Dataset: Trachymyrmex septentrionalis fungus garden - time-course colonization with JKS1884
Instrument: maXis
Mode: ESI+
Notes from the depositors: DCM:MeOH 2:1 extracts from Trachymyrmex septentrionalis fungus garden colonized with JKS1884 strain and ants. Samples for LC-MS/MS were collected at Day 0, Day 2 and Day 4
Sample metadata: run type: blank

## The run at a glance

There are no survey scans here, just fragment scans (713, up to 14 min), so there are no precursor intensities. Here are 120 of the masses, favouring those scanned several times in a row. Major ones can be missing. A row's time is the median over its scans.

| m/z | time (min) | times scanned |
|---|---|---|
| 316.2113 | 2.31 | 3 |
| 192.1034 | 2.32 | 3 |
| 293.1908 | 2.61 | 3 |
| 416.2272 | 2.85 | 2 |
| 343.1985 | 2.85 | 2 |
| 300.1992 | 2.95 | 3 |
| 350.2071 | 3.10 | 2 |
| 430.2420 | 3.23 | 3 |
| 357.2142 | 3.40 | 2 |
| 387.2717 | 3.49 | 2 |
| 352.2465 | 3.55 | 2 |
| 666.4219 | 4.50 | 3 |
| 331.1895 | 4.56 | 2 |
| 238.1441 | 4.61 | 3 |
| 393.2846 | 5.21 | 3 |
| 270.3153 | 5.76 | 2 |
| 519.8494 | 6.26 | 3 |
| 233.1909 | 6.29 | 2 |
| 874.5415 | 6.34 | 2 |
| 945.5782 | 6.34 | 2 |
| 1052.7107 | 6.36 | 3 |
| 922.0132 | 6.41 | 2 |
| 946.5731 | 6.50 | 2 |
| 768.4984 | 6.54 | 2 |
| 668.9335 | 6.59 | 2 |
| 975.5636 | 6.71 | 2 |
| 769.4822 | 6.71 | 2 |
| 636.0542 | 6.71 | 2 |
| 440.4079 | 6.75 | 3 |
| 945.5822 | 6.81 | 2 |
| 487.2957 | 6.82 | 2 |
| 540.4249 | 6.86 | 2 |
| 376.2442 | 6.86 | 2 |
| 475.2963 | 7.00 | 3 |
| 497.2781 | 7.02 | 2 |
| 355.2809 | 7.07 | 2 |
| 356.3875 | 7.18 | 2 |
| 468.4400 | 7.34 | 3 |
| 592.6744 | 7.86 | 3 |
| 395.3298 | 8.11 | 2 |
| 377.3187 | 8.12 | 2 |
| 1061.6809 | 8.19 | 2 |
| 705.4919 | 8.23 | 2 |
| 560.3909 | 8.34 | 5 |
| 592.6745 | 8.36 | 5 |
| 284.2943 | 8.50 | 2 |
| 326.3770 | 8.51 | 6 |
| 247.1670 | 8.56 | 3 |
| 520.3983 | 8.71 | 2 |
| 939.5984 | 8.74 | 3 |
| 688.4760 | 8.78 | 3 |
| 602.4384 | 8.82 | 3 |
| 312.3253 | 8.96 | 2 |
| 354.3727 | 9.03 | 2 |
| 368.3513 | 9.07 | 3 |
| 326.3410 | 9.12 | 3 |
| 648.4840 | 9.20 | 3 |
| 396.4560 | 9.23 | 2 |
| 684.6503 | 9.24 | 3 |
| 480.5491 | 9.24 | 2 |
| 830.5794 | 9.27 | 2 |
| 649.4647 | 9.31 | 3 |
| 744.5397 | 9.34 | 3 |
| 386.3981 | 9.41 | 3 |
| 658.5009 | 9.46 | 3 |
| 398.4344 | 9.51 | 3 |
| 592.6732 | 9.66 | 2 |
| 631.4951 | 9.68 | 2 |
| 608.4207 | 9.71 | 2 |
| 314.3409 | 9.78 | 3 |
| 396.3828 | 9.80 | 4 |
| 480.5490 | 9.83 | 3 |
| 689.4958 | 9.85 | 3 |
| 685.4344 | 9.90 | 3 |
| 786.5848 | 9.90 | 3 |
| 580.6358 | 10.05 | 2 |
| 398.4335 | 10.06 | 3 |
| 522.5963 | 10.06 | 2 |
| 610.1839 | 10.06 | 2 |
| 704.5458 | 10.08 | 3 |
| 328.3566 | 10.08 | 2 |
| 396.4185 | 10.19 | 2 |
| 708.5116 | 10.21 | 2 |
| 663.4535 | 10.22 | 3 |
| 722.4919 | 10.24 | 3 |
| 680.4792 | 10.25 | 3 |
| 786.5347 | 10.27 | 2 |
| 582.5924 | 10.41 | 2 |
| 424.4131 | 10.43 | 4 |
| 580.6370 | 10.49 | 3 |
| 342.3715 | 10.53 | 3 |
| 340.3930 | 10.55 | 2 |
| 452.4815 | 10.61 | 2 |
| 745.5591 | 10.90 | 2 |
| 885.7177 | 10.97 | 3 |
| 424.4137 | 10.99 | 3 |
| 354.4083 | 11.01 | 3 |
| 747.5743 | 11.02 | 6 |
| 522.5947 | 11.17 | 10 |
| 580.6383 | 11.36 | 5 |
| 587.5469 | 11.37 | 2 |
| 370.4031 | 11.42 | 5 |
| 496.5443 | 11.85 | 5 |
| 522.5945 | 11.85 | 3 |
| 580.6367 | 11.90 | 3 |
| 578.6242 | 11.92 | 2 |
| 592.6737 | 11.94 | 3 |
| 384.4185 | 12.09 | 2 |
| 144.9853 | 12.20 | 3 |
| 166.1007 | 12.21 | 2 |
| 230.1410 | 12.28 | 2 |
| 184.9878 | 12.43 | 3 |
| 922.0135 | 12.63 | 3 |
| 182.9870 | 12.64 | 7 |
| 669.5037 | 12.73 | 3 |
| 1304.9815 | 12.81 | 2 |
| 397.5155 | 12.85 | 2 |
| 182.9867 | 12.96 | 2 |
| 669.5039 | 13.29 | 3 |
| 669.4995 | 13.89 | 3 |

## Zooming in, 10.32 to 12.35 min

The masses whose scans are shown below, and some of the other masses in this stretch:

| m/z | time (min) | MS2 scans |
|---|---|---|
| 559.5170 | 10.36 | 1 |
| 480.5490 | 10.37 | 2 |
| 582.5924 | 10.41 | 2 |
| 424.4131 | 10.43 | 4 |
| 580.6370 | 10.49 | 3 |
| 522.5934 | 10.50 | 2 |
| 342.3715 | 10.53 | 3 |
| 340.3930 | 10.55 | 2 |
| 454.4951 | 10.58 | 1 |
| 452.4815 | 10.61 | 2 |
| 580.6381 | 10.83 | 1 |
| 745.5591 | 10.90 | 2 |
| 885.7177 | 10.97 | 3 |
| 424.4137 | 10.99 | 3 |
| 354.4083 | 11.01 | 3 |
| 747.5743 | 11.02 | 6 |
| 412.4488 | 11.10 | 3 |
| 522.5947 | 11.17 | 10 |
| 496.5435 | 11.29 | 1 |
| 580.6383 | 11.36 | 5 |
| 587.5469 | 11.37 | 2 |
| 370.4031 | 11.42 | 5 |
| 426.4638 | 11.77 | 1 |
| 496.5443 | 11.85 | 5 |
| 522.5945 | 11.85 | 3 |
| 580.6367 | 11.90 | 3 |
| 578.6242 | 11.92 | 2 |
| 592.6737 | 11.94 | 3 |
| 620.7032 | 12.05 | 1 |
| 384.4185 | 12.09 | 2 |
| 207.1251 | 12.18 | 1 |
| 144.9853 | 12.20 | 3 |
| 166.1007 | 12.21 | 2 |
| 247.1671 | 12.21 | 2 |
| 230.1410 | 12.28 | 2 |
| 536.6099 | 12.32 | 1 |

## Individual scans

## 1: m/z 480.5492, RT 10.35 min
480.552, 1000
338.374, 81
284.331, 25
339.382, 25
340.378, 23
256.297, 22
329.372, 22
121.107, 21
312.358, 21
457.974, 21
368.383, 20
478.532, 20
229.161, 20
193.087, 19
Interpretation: Tentative composition C33H70N+. This scan alone may not settle the call.

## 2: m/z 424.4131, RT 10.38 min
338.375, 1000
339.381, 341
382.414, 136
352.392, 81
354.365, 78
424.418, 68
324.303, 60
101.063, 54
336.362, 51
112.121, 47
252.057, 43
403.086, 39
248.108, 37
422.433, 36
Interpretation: Tentative composition C27H54NO2+. This scan alone may not settle the call. Much of the strong signal is not assigned to this ion.

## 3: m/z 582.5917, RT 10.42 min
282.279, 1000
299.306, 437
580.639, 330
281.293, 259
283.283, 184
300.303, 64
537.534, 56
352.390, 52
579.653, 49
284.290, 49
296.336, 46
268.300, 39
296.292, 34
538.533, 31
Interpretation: Tentatively N-[2-(hexadecanoylamino)ethyl]octadecanamide, CCCCCCCCCCCCCCCCCC(=O)NCCNC(=O)CCCCCCCCCCCCCCC or a related isomer (C36H72N2O2, [M+NH4]+). This scan alone may not settle the call. Estimated probability 0.67.
Peaks:
282.279 = C18H36NO+
299.306 = C18H39N2O+
300.303 = C17H38N3O+

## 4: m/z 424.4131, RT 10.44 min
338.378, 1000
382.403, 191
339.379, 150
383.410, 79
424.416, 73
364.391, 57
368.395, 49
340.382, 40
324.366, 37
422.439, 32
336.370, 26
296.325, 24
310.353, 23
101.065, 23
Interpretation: The ion is C27H54NO2+. This scan alone may not settle the call. Estimated probability 0.96.
Peaks:
338.378 = C23H48N+ (C4H6O2 lost)
424.416 = C27H54NO2+ precursor

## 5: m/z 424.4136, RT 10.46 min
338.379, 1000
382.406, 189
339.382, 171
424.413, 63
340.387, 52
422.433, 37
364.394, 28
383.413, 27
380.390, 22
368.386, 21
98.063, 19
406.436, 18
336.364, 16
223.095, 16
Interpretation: Tentative composition C27H54NO2+. Estimated probability 0.76.
Peaks:
338.379 = C23H48N+ (C4H6O2 lost)
382.406 = C25H52NO+ (C2H2O lost)
424.413 = C27H54NO2+ precursor

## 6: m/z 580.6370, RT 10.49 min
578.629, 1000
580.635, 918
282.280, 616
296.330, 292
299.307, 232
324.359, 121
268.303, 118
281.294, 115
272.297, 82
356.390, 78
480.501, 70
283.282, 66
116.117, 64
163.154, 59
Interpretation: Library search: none. Tentative formulas, best first: C39H82NO+ 0.41.

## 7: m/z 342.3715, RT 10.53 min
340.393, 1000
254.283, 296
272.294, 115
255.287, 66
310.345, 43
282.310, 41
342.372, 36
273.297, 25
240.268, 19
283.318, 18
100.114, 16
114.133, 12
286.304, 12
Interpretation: Tentative composition C22H48NO+. The call may need more than this one scan. Much of the strong signal is not assigned to this ion.

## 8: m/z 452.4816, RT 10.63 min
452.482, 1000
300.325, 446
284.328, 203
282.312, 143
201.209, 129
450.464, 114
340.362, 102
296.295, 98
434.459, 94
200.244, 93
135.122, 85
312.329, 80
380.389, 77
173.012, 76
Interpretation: Tentative composition C30H62NO+. This scan alone may not settle the call.

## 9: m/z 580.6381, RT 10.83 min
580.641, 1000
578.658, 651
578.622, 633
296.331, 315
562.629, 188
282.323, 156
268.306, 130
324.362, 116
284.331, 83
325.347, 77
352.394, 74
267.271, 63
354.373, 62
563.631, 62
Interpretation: Tentative composition C39H82NO+.

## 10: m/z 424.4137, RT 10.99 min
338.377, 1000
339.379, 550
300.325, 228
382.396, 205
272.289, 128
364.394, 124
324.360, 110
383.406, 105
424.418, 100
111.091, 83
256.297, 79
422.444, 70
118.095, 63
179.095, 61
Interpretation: Tentative composition C27H54NO2+. This scan alone may not settle the call.

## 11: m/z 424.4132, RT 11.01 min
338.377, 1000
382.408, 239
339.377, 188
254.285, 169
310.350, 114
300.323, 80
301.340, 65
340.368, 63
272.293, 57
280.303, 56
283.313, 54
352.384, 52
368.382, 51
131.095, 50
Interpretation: Tentative composition C27H54NO2+. This scan alone may not settle the call.

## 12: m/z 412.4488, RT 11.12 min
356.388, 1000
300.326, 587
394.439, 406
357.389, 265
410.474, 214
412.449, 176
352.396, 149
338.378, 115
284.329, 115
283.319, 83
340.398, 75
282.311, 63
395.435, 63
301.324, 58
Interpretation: Tentative composition C27H58NO+. This scan alone may not settle the call.

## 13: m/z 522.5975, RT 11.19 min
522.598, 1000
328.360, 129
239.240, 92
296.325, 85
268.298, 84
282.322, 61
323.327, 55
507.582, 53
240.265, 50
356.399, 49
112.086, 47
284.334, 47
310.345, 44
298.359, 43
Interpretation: Tentative composition C36H76N+.

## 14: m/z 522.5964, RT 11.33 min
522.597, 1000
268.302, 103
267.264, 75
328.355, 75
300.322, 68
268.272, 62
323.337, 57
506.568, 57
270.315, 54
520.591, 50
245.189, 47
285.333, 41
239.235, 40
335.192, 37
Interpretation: The ion is C36H76N+.

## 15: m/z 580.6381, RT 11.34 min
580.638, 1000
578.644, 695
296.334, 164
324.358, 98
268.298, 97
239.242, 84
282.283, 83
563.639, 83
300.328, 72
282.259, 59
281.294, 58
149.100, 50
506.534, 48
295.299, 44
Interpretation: Tentative composition C39H82NO+. This scan alone may not settle the call.

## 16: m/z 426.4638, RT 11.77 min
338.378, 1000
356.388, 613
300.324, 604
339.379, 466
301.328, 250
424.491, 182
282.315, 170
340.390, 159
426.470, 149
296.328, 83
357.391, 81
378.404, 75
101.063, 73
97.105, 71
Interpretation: Tentative composition C28H60NO+. This scan alone may not settle the call.

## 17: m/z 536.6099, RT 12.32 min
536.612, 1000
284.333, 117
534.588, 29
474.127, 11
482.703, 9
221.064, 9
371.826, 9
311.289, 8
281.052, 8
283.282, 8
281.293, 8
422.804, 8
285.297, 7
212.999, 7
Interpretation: Likely formula C37H77N ([M+H]+, ion C37H78N+). Estimated probability 0.79.
Peaks:
284.333 = C19H42N+
536.612 = C37H78N+ precursor
Ranked candidates for C37H77N [M+H]+:
N-methyl-N-octadecyloctadecan-1-amine, CCCCCCCCCCCCCCCCCCN(C)CCCCCCCCCCCCCCCCCC 0.46
not listed 0.54

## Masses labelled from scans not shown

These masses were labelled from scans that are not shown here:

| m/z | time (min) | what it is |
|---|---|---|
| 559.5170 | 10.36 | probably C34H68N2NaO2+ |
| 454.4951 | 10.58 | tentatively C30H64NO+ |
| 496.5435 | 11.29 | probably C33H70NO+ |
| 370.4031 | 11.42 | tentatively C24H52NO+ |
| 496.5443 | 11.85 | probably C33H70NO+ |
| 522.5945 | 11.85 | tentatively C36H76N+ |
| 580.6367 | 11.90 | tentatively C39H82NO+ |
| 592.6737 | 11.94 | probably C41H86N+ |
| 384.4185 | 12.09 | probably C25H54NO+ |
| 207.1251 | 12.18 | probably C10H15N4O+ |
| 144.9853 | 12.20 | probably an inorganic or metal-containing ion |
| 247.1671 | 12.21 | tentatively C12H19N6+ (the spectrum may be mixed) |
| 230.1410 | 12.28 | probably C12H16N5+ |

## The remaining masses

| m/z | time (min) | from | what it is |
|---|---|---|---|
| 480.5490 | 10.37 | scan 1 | tentatively C33H70N+ |
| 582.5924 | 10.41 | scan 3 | tentatively N-[2-(hexadecanoylamino)ethyl]octadecanamide or an isomer, C36H72N2O2 [M+NH4]+, usually a lab contaminant |
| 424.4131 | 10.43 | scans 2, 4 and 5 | tentatively C27H54NO2+ (the spectrum may be mixed) |
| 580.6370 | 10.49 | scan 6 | unknown |
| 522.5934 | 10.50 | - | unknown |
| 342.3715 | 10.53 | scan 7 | tentatively C22H48NO+ (the spectrum may be mixed) |
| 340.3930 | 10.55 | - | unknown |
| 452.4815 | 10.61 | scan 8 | tentatively C30H62NO+ |
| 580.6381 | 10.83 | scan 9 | tentatively C39H82NO+ |
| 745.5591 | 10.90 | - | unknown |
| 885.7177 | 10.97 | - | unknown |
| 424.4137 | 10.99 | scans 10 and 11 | tentatively C27H54NO2+ |
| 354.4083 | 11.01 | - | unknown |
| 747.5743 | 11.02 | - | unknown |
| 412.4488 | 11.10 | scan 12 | tentatively C27H58NO+ |
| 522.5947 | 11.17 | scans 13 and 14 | tentatively C36H76N+ |
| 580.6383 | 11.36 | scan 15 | tentatively C39H82NO+ |
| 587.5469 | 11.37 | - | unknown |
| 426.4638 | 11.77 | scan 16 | tentatively C28H60NO+ |
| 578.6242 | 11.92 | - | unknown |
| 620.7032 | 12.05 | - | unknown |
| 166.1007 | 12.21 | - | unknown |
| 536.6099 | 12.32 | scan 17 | probably C37H77N [M+H]+ |